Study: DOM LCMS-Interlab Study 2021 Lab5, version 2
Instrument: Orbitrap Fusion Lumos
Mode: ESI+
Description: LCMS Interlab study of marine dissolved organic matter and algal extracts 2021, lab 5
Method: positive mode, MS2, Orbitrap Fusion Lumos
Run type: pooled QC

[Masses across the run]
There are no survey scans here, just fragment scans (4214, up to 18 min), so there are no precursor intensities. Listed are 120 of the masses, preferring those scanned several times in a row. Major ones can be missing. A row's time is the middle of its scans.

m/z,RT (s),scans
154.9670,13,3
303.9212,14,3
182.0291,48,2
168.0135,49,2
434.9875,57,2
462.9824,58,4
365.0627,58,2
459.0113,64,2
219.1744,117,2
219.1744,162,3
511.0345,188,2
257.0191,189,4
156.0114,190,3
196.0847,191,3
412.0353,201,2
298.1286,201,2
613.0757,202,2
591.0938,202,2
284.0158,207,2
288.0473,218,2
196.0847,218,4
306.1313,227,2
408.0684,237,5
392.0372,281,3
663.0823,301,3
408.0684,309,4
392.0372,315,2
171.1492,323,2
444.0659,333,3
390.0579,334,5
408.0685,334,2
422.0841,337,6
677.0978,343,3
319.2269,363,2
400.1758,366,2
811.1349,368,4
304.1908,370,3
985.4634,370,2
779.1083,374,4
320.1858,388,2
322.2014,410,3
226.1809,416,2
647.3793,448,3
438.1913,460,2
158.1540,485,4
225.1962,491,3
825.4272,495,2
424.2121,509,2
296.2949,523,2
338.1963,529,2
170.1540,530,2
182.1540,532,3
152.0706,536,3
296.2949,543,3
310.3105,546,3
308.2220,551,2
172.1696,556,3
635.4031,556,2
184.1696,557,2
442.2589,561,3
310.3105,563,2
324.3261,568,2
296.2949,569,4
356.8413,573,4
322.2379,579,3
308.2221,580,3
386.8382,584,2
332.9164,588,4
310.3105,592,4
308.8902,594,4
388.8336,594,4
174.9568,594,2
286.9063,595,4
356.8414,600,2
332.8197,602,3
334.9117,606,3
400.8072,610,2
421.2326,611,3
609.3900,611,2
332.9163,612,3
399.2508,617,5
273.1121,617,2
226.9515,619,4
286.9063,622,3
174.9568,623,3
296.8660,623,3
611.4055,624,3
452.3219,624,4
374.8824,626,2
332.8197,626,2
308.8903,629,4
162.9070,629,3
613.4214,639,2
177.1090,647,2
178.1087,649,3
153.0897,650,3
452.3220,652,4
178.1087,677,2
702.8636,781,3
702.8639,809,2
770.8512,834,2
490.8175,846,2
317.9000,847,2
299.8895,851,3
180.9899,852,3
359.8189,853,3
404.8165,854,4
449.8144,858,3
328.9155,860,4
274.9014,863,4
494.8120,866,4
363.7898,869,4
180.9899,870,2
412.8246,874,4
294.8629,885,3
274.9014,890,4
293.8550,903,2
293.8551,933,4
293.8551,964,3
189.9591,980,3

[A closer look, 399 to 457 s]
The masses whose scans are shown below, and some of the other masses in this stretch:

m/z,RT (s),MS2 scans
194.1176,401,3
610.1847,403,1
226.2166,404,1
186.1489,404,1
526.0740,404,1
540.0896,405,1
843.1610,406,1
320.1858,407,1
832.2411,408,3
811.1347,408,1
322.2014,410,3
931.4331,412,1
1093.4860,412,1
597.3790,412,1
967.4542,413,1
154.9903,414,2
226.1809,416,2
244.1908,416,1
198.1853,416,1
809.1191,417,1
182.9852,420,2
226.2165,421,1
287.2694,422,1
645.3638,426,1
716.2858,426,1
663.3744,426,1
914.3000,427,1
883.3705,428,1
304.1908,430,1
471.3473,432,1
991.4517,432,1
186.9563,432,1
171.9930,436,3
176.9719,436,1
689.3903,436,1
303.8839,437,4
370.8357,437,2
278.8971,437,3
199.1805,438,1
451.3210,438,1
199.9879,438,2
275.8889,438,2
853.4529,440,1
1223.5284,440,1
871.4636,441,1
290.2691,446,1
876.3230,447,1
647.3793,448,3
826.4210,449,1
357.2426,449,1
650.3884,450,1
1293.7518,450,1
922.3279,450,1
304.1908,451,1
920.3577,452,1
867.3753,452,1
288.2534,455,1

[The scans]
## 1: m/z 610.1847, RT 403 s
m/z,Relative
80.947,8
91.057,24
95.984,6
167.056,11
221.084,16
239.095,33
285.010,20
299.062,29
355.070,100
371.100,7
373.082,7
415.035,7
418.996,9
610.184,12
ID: Reads as siloxane background ion. Estimated probability 0.95.

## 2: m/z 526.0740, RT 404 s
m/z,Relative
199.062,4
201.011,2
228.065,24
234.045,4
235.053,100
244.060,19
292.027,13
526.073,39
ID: Candidate ion formulas, none certain: C26H17NNaO10+ 0.27. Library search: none.

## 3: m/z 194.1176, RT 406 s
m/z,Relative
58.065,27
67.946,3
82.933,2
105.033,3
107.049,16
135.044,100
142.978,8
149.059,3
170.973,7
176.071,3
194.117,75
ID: Likely formula C11H16NO2 ([M]+, ion C11H16NO2+). Estimated probability 0.86.
Chance of each structure for C11H16NO2 [M]+:
(4-carboxyphenyl)methyl-trimethylazanium, C[N+](C)(C)Cc1ccc(C(=O)O)cc1, p=0.57
(3-carboxyphenyl)methyl-trimethylazanium, C[N+](C)(C)Cc1cccc(C(=O)O)c1, p=0.06
other, p=0.37
Peaks:
194.117 C11H16NO2+ precursor
135.044 C8H7O2+ loss of C3H9N
107.049 C7H7O+ loss of C4H9NO
58.065 C3H8N+

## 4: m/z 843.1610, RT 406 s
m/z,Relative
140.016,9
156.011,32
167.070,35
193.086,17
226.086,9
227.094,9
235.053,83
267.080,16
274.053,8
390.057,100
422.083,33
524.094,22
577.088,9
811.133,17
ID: Mass differences fit CH4O to 811.133. Fragments with one fitting formula: 167.070 C9H11O3+. No confident formula. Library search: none.

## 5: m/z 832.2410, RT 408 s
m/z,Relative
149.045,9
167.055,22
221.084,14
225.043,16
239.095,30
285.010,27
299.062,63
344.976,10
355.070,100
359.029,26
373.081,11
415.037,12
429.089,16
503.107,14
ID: Reads as siloxane background ion. Estimated probability 0.95.

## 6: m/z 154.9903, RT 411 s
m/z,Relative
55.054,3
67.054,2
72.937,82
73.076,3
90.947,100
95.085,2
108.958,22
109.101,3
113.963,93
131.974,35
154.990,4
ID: Reads as inorganic or metal-containing ion. Estimated probability 0.80.

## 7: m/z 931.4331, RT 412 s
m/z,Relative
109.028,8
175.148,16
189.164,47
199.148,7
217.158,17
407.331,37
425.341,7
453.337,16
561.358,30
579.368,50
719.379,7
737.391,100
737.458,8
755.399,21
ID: Mass differences fit C6H8O6 to 755.399. Fragments with one fitting formula: 109.028 C6H5O2+. No confident formula. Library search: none.

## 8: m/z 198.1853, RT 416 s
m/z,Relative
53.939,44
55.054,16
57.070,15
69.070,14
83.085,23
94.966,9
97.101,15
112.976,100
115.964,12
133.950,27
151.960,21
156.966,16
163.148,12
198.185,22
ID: Best ion formula, uncertain: C12H24NO+. Much of the strong signal is not assigned to this ion.

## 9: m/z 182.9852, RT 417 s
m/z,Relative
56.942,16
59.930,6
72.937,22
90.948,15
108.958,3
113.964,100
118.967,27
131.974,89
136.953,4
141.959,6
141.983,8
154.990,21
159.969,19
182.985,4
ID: Reads as inorganic or metal-containing ion. Estimated probability 0.80.

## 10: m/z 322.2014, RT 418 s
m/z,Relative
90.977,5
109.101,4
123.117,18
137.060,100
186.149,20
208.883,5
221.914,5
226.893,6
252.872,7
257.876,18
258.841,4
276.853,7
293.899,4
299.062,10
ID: Likely formula C18H27NO4 ([M+H]+, ion C18H28NO4+). This scan alone may not settle the call. Estimated probability 0.80.
Peaks:
186.149 C10H20NO2+
137.060 C8H9O2+
123.117 C9H15+
109.101 C8H13+

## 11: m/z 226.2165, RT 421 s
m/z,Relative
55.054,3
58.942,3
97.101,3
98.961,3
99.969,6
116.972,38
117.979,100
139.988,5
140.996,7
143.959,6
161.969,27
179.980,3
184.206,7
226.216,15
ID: Best ion formula, uncertain: C14H28NO+. This spectrum alone may not be enough to confirm it. Much of the strong signal is not assigned to this ion.

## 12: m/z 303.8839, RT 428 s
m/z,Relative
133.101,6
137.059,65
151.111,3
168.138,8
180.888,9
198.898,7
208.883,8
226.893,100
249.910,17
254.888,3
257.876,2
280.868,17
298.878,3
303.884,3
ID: Reads as inorganic or metal-containing ion. This scan alone may not settle the call. Estimated probability 0.78.

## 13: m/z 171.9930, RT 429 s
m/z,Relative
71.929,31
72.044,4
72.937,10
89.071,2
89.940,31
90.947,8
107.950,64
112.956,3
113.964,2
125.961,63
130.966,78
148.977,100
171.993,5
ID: Reads as inorganic or metal-containing ion. Estimated probability 0.80.

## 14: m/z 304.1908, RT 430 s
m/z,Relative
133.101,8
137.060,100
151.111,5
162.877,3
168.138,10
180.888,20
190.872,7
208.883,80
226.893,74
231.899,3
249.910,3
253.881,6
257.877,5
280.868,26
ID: Fragments with one fitting formula: 168.138 C10H18NO+, 137.060 C8H9O2+, 133.101 C10H13+. No confident formula. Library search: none.

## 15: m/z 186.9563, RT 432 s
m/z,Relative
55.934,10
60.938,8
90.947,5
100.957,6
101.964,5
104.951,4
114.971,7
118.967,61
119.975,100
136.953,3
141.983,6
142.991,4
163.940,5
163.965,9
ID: Reads as inorganic or metal-containing ion. Estimated probability 0.80.

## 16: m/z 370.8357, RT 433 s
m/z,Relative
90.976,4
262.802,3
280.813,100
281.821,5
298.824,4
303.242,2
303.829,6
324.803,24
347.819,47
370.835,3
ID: Reads as inorganic or metal-containing ion. Estimated probability 0.80.

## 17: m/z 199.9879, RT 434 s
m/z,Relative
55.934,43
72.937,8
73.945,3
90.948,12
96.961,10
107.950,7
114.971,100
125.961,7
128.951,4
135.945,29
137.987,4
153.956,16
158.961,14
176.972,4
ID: Reads as inorganic or metal-containing ion. Estimated probability 0.80.

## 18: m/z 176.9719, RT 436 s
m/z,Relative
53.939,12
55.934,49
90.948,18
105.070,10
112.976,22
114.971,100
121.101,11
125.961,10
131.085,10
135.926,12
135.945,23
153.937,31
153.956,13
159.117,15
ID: Reads as inorganic or metal-containing ion. Estimated probability 0.80.

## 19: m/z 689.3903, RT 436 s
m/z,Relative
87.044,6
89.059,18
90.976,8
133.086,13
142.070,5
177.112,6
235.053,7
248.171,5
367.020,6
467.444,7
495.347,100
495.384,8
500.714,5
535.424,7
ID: Fragments with one fitting formula: 133.086 C6H13O3+, 89.059 C4H9O2+, 87.044 C4H7O2+. Possible markers: 89.059 (polyethylene glycol unit). No confident formula. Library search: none.

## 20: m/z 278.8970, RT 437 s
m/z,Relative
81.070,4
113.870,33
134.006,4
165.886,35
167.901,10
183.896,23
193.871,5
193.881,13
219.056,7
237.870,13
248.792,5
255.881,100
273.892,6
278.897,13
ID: Reads as inorganic or metal-containing ion. Estimated probability 0.80.

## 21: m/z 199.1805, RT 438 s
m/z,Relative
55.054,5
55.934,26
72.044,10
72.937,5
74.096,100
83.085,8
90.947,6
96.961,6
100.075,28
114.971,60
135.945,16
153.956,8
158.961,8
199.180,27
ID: Likely formula C11H22N2O ([M+H]+, ion C11H23N2O+). Estimated probability 0.82.
Peaks:
199.180 C11H23N2O+ precursor
100.075 C5H10NO+ loss of C6H13N
83.085 C6H11+
74.096 C4H12N+
72.044 C3H6NO+
55.054 C4H7+

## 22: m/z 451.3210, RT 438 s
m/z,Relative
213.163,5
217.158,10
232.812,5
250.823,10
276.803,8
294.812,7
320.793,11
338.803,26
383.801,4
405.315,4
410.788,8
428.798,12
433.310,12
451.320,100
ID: Best ion formula, uncertain: C30H43O3+.

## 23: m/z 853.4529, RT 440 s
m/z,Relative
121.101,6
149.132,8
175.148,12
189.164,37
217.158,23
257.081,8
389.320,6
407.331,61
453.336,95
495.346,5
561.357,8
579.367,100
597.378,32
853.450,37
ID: Fragments with one fitting formula: 149.132 C11H17+, 121.101 C9H13+. No confident formula. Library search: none.

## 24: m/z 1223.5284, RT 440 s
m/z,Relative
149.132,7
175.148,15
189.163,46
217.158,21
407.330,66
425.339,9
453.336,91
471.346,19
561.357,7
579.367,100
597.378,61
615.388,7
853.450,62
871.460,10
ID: Fragments with one fitting formula: 149.132 C11H17+. No confident formula. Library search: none.

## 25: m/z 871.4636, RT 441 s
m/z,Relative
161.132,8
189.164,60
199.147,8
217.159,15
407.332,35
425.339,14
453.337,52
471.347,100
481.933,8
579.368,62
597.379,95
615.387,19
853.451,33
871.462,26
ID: Mass differences fit H2O to 853.451. Fragments with one fitting formula: 161.132 C12H17+. No confident formula. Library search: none.

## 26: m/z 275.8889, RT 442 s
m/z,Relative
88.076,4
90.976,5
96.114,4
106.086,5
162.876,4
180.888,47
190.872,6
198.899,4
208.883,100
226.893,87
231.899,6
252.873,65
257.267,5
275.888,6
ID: Reads as inorganic or metal-containing ion. Estimated probability 0.80.

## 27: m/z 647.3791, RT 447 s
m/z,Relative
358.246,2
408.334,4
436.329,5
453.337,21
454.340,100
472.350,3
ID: Best ion formula, uncertain: C36H55O10+.

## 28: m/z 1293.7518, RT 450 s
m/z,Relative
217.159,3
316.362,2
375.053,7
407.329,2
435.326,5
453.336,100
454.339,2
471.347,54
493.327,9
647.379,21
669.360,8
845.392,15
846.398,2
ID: Tentatively CC1(C(=O)O)CCC2(C)CCC3(C)C(=CC(=O)C4C5(C)CCC(OC6OC(C(=O)O)C(O)C(O)C6O)C(C)(C)C5CCC43C)C2C1 or a related isomer (C36H54O10, [2M+H]+). Another ion of the same compound would help confirm this. Estimated probability 0.52.
Peaks:
845.392 C44H61O16+
471.347 C30H47O4+
453.336 C30H45O3+
435.326 C30H43O2+

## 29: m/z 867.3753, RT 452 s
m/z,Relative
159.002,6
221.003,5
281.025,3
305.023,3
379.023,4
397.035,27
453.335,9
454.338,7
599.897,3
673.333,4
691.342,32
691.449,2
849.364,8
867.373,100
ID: Mass differences fit H2O to 849.364, C6H8O6 to 691.342. No confident formula. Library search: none.

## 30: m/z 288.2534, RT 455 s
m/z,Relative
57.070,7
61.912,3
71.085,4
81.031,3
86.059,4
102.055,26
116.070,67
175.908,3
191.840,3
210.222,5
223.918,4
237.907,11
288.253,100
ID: [M+H]+ of C16H33NO3; probably 2-(dodecylamino)-3-hydroxybutanoic acid, CCCCCCCCCCCCNC(C(=O)O)C(C)O or a near isomer. Estimated probability 0.76.
Chance of each structure for C16H33NO3 [M+H]+:
2-(dodecylamino)-3-hydroxybutanoic acid, CCCCCCCCCCCCNC(C(=O)O)C(C)O, p=0.33
3-[2-hydroxydodecyl(methyl)amino]propanoic acid, CCCCCCCCCCC(O)CN(C)CCC(=O)O, p=0.06
other, p=0.61
Peaks:
288.253 C16H34NO3+ precursor
210.222 C14H28N+ loss of C2H6O3
116.070 C5H10NO2+
102.055 C4H8NO2+
86.059 C4H8NO+
71.085 C5H11+
57.070 C4H9+

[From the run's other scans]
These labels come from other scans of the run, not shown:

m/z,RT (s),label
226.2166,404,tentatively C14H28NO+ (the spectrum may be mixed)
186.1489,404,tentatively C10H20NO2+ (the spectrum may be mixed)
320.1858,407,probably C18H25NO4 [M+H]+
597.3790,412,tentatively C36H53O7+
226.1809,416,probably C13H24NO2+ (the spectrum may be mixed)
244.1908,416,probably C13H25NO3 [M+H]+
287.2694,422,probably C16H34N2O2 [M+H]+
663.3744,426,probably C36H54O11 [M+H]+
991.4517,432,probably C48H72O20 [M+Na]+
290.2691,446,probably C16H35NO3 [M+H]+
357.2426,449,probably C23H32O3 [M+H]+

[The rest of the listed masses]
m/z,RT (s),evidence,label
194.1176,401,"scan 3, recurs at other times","probably C11H16NO2 [M]+ (perhaps background, or a peak's tail)"
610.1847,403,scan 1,probably a siloxane background ion
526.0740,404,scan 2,unassigned
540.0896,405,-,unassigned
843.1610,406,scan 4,unassigned
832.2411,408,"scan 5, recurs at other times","probably a siloxane background ion (perhaps background, or a peak's tail)"
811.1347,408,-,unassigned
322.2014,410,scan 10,probably C18H27NO4 [M+H]+
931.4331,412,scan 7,unassigned
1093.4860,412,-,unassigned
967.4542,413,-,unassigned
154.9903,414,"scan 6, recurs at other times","probably an inorganic or metal-containing ion (perhaps background, or a peak's tail)"
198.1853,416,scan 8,tentatively C12H24NO+ (the spectrum may be mixed)
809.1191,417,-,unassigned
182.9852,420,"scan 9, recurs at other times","probably an inorganic or metal-containing ion (perhaps background, or a peak's tail)"
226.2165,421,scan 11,tentatively C14H28NO+ (the spectrum may be mixed)
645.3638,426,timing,probably [M+H-H2O]+ of the molecule that gives 663.3744 (C36H54O11)
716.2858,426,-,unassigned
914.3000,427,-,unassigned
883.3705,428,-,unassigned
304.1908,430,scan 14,unassigned
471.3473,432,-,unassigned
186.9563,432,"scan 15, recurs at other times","probably an inorganic or metal-containing ion (perhaps background, or a peak's tail)"
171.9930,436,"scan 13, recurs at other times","probably an inorganic or metal-containing ion (perhaps background, or a peak's tail)"
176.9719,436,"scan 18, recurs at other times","probably an inorganic or metal-containing ion (perhaps background, or a peak's tail)"
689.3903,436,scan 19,unassigned
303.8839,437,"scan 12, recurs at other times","probably an inorganic or metal-containing ion (perhaps background, or a peak's tail)"
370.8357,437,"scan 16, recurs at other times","probably an inorganic or metal-containing ion (perhaps background, or a peak's tail)"
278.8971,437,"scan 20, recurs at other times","probably an inorganic or metal-containing ion (perhaps background, or a peak's tail)"
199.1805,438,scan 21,probably C11H22N2O [M+H]+
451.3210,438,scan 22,tentatively C30H43O3+
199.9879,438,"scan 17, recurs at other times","probably an inorganic or metal-containing ion (perhaps background, or a peak's tail)"
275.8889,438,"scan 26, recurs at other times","probably an inorganic or metal-containing ion (perhaps background, or a peak's tail)"
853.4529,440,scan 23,unassigned
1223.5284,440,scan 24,unassigned
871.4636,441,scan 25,unassigned
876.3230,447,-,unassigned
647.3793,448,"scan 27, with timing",probably [M+H]+ of the molecule that gives 1293.7518 (C36H54O10)
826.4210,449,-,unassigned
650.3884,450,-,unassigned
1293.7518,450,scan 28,"tentatively CC1(C(=O)O)CCC2(C)CCC3(C)C(=CC(=O)C4C5(C)CCC(OC6OC(C(=O)O)C(O)C(O)C6O)C(C)(C)C5CCC43C)C2C1 or an isomer, C36H54O10 [2M+H]+"
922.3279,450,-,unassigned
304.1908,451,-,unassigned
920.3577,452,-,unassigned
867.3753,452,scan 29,unassigned
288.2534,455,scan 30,"likely 2-(dodecylamino)-3-hydroxybutanoic acid or an isomer, C16H33NO3 [M+H]+"

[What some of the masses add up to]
- At 426 s, 2 masses probably come from one molecule, C36H54O11: 663.3744 [M+H]+ and 645.3638 [M+H-H2O]+.
- At 450 s, 2 masses probably come from one molecule, tentatively CC1(C(=O)O)CCC2(C)CCC3(C)C(=CC(=O)C4C5(C)CCC(OC6OC(C(=O)O)C(O)C(O)C6O)C(C)(C)C5CCC43C)C2C1 or an isomer (C36H54O10): 1293.7518 [2M+H]+ and 647.3793 [M+H]+.